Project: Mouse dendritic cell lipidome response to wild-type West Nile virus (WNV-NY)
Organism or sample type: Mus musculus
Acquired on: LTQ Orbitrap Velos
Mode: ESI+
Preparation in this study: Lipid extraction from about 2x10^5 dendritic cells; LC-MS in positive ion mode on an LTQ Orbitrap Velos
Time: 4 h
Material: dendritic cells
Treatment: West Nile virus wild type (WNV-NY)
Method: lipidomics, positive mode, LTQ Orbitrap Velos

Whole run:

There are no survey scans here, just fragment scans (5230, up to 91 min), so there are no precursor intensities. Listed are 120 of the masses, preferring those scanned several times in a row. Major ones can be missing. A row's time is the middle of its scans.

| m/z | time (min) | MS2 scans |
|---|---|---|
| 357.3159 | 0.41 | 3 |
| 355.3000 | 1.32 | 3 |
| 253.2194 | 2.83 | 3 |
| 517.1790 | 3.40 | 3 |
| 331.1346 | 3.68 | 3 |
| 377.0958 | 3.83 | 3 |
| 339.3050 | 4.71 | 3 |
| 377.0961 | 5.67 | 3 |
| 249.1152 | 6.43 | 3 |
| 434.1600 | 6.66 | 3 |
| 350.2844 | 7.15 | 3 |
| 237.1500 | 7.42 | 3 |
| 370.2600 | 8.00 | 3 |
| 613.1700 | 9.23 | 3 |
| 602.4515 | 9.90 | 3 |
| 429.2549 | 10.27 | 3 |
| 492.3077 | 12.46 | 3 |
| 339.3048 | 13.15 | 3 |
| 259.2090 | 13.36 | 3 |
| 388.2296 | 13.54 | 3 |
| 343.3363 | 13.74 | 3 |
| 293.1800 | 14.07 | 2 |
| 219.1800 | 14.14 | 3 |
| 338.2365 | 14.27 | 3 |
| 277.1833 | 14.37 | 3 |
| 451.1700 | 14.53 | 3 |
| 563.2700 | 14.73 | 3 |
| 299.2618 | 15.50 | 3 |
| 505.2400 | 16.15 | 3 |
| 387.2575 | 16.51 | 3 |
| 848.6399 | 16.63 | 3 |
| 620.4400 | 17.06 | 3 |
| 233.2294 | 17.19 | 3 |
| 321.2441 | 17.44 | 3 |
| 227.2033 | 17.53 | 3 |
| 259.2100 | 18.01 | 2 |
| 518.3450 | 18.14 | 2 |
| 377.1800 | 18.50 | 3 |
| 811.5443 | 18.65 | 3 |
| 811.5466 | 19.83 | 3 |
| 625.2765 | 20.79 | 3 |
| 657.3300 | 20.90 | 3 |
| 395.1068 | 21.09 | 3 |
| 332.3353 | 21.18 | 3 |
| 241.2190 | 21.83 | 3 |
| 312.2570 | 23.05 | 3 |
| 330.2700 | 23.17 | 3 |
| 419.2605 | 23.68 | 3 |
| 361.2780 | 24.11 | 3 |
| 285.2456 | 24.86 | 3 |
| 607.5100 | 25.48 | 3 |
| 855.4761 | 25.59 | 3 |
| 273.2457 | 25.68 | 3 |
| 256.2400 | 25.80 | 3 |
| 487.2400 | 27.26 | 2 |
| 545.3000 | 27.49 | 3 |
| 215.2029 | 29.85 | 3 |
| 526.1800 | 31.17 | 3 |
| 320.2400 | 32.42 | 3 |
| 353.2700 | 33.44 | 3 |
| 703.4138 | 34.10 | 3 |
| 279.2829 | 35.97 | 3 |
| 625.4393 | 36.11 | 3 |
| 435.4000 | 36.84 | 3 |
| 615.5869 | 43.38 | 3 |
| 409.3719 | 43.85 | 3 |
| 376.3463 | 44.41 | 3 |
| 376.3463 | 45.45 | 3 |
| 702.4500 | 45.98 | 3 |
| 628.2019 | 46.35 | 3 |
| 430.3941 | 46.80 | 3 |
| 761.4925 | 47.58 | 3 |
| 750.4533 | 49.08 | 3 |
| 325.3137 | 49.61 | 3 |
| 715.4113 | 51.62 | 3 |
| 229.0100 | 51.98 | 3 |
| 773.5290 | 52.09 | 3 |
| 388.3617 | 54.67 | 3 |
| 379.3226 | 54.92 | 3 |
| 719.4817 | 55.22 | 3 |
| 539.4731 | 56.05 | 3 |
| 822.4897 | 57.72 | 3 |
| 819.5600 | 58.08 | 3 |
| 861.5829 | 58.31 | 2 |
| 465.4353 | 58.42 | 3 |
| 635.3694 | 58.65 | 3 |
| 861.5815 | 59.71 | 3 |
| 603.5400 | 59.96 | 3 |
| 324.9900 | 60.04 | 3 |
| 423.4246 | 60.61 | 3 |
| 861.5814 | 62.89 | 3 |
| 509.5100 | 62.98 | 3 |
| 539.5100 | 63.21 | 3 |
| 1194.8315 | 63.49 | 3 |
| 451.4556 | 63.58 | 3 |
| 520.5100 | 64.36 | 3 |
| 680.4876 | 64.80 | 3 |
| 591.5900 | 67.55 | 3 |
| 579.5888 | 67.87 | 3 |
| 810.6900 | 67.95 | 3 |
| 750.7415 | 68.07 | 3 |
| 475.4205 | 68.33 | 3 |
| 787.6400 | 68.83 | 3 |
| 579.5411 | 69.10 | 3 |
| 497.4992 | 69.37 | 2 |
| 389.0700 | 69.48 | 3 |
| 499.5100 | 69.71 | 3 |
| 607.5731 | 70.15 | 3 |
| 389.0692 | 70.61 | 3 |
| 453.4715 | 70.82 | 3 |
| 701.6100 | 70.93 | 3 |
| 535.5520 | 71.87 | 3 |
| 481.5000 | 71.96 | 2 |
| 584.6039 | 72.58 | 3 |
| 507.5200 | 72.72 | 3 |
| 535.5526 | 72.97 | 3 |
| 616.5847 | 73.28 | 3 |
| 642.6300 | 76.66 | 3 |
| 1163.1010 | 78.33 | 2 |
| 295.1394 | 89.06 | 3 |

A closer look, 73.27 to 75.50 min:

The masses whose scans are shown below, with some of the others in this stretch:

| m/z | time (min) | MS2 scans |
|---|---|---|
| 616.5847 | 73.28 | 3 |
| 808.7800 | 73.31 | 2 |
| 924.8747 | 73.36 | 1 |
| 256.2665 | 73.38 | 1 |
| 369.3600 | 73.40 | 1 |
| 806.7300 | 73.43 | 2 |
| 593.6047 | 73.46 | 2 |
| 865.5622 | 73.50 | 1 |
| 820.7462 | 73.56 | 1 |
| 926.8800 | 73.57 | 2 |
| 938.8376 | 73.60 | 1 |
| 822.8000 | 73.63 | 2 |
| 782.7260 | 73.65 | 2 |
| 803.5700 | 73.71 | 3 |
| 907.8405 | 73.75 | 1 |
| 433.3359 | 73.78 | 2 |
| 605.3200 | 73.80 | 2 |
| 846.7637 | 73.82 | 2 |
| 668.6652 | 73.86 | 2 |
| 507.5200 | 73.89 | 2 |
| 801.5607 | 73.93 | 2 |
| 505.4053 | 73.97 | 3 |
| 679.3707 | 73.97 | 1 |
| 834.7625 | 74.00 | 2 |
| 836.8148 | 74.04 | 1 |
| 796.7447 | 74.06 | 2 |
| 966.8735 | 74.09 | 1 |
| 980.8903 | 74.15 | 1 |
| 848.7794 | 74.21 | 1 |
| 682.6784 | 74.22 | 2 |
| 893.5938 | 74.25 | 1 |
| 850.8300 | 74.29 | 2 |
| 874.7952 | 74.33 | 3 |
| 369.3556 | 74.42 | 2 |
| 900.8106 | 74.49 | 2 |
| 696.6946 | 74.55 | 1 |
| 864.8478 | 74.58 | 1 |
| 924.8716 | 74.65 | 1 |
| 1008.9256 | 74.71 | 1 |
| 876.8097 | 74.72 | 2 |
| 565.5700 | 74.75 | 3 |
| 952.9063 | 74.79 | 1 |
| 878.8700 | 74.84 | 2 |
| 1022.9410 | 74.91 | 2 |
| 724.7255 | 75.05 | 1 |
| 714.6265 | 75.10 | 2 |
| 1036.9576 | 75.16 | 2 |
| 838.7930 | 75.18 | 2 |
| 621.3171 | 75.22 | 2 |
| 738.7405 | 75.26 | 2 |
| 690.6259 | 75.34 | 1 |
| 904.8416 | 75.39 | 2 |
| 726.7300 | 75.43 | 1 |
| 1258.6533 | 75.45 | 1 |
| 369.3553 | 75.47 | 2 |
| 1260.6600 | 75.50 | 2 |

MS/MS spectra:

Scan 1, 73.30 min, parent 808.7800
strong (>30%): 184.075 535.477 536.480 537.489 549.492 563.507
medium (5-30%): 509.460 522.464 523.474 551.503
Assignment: No annotation.

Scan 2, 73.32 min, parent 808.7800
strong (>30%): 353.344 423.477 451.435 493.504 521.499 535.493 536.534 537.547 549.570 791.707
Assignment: Ion formula probably C51H102NO5+. Confidence 0.58.
Peak assignments:
m/z 549.570 C37H73O2+
m/z 521.499 C34H65O3+
m/z 493.504 C33H65O2+
m/z 353.344 C23H45O2+

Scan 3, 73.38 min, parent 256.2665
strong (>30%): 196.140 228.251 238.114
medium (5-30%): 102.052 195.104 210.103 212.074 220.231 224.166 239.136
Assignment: Ion formula probably C16H34NO+. A better scan would help confirm this. Some main peaks are unassigned, so the spectrum may be mixed.

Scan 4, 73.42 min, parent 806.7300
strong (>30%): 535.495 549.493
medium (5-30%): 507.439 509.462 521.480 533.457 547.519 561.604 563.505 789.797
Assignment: Ion formula C50H96NO6+; adduct and structure open.

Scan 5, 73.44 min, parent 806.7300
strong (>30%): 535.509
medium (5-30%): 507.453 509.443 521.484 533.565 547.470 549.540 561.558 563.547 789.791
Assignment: Ion formula probably C50H96NO6+.
Peak assignments:
m/z 563.547 C37H71O3+
m/z 535.509 C35H67O3+

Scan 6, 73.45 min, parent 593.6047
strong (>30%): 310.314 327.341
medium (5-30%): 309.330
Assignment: Likely CCCCCCCCCCCCCCCCCC(=O)NCCNC(=O)CCCCCCCCCCCCCCCCC or a close isomer (C38H76N2O2, [M+H]+). Confidence 0.75. Likely class: Fatty Acyls.
Peak assignments:
m/z 327.341 C20H43N2O+
m/z 310.314 C20H40NO+
m/z 309.330 C20H41N2+

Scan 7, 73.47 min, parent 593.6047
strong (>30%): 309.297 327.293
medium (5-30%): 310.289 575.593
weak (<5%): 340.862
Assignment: Likely CCCCCCCCCCCCCCCCCC(=O)NCCNC(=O)CCCCCCCCCCCCCCCCC or a close isomer (C38H76N2O2, [M+H]+). Confidence 0.71. Likely class: Fatty Acyls. A better scan would help confirm this.
Peak assignments:
m/z 575.593 C38H75N2O+ (H2O lost)
m/z 309.297 C19H37N2O+

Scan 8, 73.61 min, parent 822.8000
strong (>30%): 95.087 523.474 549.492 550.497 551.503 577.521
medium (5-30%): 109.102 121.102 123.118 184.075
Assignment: Ion formula probably C52H104NO5+. A better scan would help confirm this. Confidence 0.75.
Peak assignments:
m/z 551.503 C35H67O4+
m/z 523.474 C33H63O4+
m/z 123.118 C9H15+
m/z 121.102 C9H13+
m/z 109.102 C8H13+
m/z 95.087 C7H11+

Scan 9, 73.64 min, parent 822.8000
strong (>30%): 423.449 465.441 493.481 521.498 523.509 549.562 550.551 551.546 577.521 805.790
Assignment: Ion formula probably C52H104NO5+. Confidence 0.58.
Peak assignments:
m/z 551.546 C36H71O3+
m/z 549.562 C37H73O2+
m/z 523.509 C34H67O3+
m/z 521.498 C34H65O3+
m/z 465.441 C30H57O3+

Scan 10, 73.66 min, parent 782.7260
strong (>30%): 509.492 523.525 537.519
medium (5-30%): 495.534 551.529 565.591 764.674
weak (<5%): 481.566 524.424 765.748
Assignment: Ion formula C48H96NO6+; adduct and structure open. Confidence 0.98. Likely class: Glycerolipids. A better scan would help confirm this.

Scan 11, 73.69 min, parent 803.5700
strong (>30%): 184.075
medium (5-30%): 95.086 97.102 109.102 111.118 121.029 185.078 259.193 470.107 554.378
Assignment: Small ions: 111.118 C8H15+, 97.102 C7H13+.

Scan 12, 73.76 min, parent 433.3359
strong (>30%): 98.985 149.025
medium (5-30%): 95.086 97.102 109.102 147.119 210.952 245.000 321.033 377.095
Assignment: Small ions: 97.102 C7H13+.

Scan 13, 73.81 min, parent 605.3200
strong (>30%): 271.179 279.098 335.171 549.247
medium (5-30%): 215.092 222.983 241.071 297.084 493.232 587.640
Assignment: Likely Bis (2,4-di-tert-butylphenyl) pentaerythritol diphosphite, CC(C)(C)c1ccc(OP2OCC3(CO2)COP(Oc2ccc(C(C)(C)C)cc2C(C)(C)C)OC3)c(C(C)(C)C)c1 (C33H50O6P2, [M+H]+). Confidence 0.73. Likely class: Benzene and substituted derivatives. A better scan would help confirm this.
Possible structures for C33H50O6P2 [M+H]+ (probability):
Bis (2,4-di-tert-butylphenyl) pentaerythritol diphosphite, CC(C)(C)c1ccc(OP2OCC3(CO2)COP(Oc2ccc(C(C)(C)C)cc2C(C)(C)C)OC3)c(C(C)(C)C)c1: 73%
not listed: 27%
Peak assignments:
m/z 493.232 C26H39O5P2+

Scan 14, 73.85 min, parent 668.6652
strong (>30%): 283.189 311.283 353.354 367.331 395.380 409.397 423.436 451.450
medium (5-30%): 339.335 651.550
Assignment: Ion formula probably C42H86NO4+. A better scan would help confirm this.

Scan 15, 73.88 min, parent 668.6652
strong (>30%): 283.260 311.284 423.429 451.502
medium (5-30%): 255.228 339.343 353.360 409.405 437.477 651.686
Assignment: Ion formula probably C42H86NO4+. A better scan would help confirm this.

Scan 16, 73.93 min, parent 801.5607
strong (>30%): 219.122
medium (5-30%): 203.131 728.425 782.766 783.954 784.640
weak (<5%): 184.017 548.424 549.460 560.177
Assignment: [M+NH4]+ of C48H69N3O6; best candidate, uncertain: Irganox 3114, CC(C)(C)c1cc(Cn2c(=O)n(Cc3cc(C(C)(C)C)c(O)c(C(C)(C)C)c3)c(=O)n(Cc3cc(C(C)(C)C)c(O)c(C(C)(C)C)c3)c2=O)cc(C(C)(C)C)c1O. A better scan would help confirm this. Confidence 0.70.
Possible structures for C48H69N3O6 [M+NH4]+ (probability):
Irganox 3114, CC(C)(C)c1cc(Cn2c(=O)n(Cc3cc(C(C)(C)C)c(O)c(C(C)(C)C)c3)c(=O)n(Cc3cc(C(C)(C)C)c(O)c(C(C)(C)C)c3)c2=O)cc(C(C)(C)C)c1O: 70%
not listed: 30%
Peak assignments:
m/z 548.424 C35H54N3O2+

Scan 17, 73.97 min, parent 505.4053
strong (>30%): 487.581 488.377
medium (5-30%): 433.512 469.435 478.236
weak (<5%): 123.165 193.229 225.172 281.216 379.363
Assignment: Ion formula probably C30H53N2O4+. A better scan would help confirm this.

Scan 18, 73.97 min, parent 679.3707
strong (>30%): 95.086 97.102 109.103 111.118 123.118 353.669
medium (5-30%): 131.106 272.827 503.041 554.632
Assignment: Small ions: 111.118 C8H15+, 97.102 C7H13+.

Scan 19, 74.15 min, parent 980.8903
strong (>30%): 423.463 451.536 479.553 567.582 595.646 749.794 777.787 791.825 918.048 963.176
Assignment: Ion formula probably C60H118NO8+. A better scan would help confirm this. Confidence 0.76.
Peak assignments:
m/z 791.825 C53H107O3+
m/z 777.787 C51H101O4+
m/z 595.646 C40H83O2+
m/z 567.582 C37H75O3+
m/z 423.463 C29H59O+

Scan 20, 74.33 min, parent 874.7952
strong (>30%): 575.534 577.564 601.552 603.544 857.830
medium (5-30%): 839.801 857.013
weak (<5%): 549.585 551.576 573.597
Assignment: C55H104NO6+; most likely C55H100O6 as [M+NH4]+. No structure assigned. Confidence 0.96. Likely class: Glycerolipids.
Peak assignments:
m/z 603.544 C39H71O4+
m/z 601.552 C36H73O6+
m/z 577.564 C38H73O3+
m/z 575.534 C34H71O6+
m/z 551.576 C37H75O2+

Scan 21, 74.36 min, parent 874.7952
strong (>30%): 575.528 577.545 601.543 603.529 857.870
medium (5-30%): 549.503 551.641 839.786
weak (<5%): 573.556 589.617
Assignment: Ion formula probably C55H104NO6+. Confidence 0.86. Likely class: Glycerolipids.
Peak assignments:
m/z 601.543 C36H73O6+
m/z 575.528 C34H71O6+

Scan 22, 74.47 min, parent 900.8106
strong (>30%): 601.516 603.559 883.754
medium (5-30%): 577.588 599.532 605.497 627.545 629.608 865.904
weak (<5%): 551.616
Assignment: Ion formula C57H106NO6+; adduct and structure open. Confidence 1.00. Likely class: Glycerolipids.
Peak assignments:
m/z 629.608 C39H81O5+
m/z 627.545 C41H71O4+
m/z 603.559 C36H75O6+
m/z 599.532 C36H71O6+
m/z 551.616 C38H79O+

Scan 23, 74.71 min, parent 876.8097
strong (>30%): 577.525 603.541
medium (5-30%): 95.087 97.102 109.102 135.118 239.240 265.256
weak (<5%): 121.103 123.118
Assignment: Level 3: TG 52:2 | C55H102O6 | [M+NH4]+.
Peak assignments:
m/z 603.541 C39H71O4+
m/z 577.525 C37H69O4+
m/z 265.256 C18H33O+
m/z 239.240 C16H31O+
m/z 135.118 C10H15+
m/z 123.118 C9H15+
m/z 121.103 C9H13+
m/z 109.102 C8H13+
m/z 97.102 C7H13+
m/z 95.087 C7H11+

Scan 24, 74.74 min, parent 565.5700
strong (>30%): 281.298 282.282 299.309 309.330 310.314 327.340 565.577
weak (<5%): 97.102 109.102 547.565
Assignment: Likely N-[2-(hexadecanoylamino)ethyl]octadecanamide, CCCCCCCCCCCCCCCCCC(=O)NCCNC(=O)CCCCCCCCCCCCCCC or a close isomer (C36H72N2O2, [M+H]+). Confidence 0.72.
Peak assignments:
m/z 565.577 C36H73N2O2+ precursor
m/z 327.340 C20H43N2O+
m/z 310.314 C20H40NO+
m/z 309.330 C20H41N2+
m/z 299.309 C18H39N2O+
m/z 282.282 C18H36NO+
m/z 281.298 C18H37N2+

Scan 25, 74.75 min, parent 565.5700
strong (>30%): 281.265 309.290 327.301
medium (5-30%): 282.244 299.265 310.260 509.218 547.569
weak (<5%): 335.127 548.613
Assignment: [M+H]+ of C36H72N2O2; a weak lead is N-[2-(hexadecanoylamino)ethyl]octadecanamide, CCCCCCCCCCCCCCCCCC(=O)NCCNC(=O)CCCCCCCCCCCCCCC or something close to it. A better scan would help confirm this. Confidence 0.69.
Peak assignments:
m/z 327.301 C19H39N2O2+
m/z 309.290 C19H37N2O+
m/z 282.244 C17H32NO2+
m/z 281.265 C17H33N2O+

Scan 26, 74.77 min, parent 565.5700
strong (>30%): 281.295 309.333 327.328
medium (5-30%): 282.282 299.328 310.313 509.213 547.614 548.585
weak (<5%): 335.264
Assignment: [M+H]+ of C36H72N2O2; a weak lead is N-[2-(hexadecanoylamino)ethyl]octadecanamide, CCCCCCCCCCCCCCCCCC(=O)NCCNC(=O)CCCCCCCCCCCCCCC or something close to it. A better scan would help confirm this. Confidence 0.69.
Peak assignments:
m/z 327.328 C21H43O2+
m/z 310.313 C20H40NO+
m/z 309.333 C20H41N2+
m/z 282.282 C18H36NO+
m/z 281.295 C18H37N2+

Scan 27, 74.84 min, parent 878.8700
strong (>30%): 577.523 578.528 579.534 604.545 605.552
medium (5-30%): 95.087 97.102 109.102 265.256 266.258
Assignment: Ion formula probably C56H112NO5+. A better scan would help confirm this. Confidence 0.62.
Peak assignments:
m/z 265.256 C18H33O+
m/z 109.102 C8H13+
m/z 97.102 C7H13+
m/z 95.087 C7H11+

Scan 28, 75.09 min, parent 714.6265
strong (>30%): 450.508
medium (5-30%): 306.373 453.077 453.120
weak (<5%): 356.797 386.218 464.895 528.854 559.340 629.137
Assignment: Candidate ion formulas, none certain: C42H84NO7+, score 0.11.

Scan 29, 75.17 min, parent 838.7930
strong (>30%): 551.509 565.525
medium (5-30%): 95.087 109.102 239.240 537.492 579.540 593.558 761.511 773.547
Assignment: Lipid: TG 49:0 (C52H100O6, [M+NH4]+).
Peak assignments:
m/z 593.558 C38H73O4+
m/z 579.540 C37H71O4+
m/z 565.525 C36H69O4+
m/z 551.509 C35H67O4+
m/z 537.492 C34H65O4+
m/z 239.240 C16H31O+
m/z 109.102 C8H13+
m/z 95.087 C7H11+

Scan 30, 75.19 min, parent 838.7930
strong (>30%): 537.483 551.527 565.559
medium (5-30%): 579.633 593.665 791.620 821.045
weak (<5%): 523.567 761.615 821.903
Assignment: Ion formula probably C52H104NO6+. Confidence 0.63.
Peak assignments:
m/z 593.665 C41H85O+
m/z 565.559 C37H73O3+

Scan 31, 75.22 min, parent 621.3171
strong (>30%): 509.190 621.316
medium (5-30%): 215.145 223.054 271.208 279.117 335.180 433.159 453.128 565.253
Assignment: C33H51O7P2+; most likely C33H50O7P2 as [M+H]+. No structure assigned. Confidence 0.96. Likely class: Benzene and substituted derivatives.
Peak assignments:
m/z 621.316 C33H51O7P2+ precursor
m/z 565.253 C29H43O7P2+ (C4H8 lost)
m/z 509.190 C25H35O7P2+
m/z 453.128 C21H27O7P2+
m/z 433.159 C19H31O7P2+
m/z 271.208 C19H27O+
m/z 215.145 C15H19O+

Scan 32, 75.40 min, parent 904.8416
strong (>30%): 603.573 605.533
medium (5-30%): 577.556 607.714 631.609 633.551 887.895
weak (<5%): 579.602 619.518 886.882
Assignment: Ion formula probably C57H110NO6+.

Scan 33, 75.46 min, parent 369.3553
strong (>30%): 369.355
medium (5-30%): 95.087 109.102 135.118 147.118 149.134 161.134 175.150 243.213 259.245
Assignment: Ion formula C27H45+; adduct and structure open. Confidence 1.00. Likely class: Steroids and steroid derivatives.
Peak assignments:
m/z 369.355 C27H45+ precursor
m/z 259.245 C19H31+
m/z 243.213 C18H27+
m/z 175.150 C13H19+
m/z 161.134 C12H17+
m/z 149.134 C11H17+
m/z 147.118 C11H15+
m/z 135.118 C10H15+
m/z 109.102 C8H13+
m/z 95.087 C7H11+

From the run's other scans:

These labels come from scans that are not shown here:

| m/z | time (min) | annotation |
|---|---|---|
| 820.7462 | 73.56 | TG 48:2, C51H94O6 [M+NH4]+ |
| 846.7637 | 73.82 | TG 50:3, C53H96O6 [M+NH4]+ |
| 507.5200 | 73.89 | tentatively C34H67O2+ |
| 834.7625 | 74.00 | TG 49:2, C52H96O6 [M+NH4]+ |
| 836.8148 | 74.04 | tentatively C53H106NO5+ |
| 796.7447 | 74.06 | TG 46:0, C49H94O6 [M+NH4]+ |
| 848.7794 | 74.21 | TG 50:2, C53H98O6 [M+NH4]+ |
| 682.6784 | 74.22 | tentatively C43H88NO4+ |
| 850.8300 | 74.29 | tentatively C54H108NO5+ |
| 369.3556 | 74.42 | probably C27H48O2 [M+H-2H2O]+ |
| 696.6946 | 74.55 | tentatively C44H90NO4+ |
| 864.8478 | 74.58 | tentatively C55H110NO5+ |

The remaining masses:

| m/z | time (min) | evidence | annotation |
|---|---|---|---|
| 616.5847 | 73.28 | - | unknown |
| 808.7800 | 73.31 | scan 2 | tentatively C51H102NO5+ |
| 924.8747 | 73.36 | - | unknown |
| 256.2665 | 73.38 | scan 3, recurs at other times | tentatively C16H34NO+ (the spectrum may be mixed) (perhaps background, or a peak's tail) |
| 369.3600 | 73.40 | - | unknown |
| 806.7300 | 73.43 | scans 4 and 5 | probably C50H96NO6+ |
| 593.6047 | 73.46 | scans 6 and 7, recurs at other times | likely CCCCCCCCCCCCCCCCCC(=O)NCCNC(=O)CCCCCCCCCCCCCCCCC or an isomer, C38H76N2O2 [M+H]+, usually a lab contaminant (perhaps background, or a peak's tail) |
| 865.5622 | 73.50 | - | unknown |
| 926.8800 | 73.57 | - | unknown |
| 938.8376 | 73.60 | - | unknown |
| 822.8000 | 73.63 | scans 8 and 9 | tentatively C52H104NO5+ |
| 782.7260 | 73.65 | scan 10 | probably C48H96NO6+ |
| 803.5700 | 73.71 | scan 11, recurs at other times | unknown (perhaps background, or a peak's tail) |
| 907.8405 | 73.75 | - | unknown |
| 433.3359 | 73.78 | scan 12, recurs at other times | unknown (perhaps background, or a peak's tail) |
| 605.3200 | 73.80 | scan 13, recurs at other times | likely Bis (2,4-di-tert-butylphenyl) pentaerythritol diphosphite, C33H50O6P2 [M+H]+, usually a lab contaminant (perhaps background, or a peak's tail) |
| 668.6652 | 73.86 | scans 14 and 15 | tentatively C42H86NO4+ |
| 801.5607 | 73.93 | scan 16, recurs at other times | tentatively Irganox 3114, C48H69N3O6 [M+NH4]+, usually a lab contaminant (perhaps background, or a peak's tail) |
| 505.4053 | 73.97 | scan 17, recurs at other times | tentatively C30H53N2O4+ (perhaps background, or a peak's tail) |
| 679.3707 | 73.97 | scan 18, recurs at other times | unknown (perhaps background, or a peak's tail) |
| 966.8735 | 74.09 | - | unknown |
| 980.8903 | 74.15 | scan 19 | tentatively C60H118NO8+ |
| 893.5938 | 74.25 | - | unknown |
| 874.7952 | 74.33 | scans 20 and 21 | probably C55H100O6 [M+NH4]+ |
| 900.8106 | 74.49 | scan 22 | C57H106NO6+ |
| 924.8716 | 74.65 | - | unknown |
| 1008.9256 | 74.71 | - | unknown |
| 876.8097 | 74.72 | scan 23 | TG 52:2, C55H102O6 [M+NH4]+ |
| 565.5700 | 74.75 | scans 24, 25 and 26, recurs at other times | likely N-[2-(hexadecanoylamino)ethyl]octadecanamide or an isomer, C36H72N2O2 [M+H]+, usually a lab contaminant (perhaps background, or a peak's tail) |
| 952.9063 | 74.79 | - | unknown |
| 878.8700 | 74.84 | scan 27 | tentatively C56H112NO5+ |
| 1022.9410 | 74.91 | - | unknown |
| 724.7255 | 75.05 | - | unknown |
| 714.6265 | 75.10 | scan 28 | unknown |
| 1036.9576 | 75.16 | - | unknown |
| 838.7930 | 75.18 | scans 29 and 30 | TG 49:0, C52H100O6 [M+NH4]+ |
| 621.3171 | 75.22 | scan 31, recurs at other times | probably C33H50O7P2 [M+H]+ (perhaps background, or a peak's tail) |
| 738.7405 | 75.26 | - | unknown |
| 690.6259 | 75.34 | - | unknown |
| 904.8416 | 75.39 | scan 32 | tentatively C57H110NO6+ |
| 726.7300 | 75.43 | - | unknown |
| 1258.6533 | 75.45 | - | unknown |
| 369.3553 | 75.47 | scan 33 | C27H45+ |
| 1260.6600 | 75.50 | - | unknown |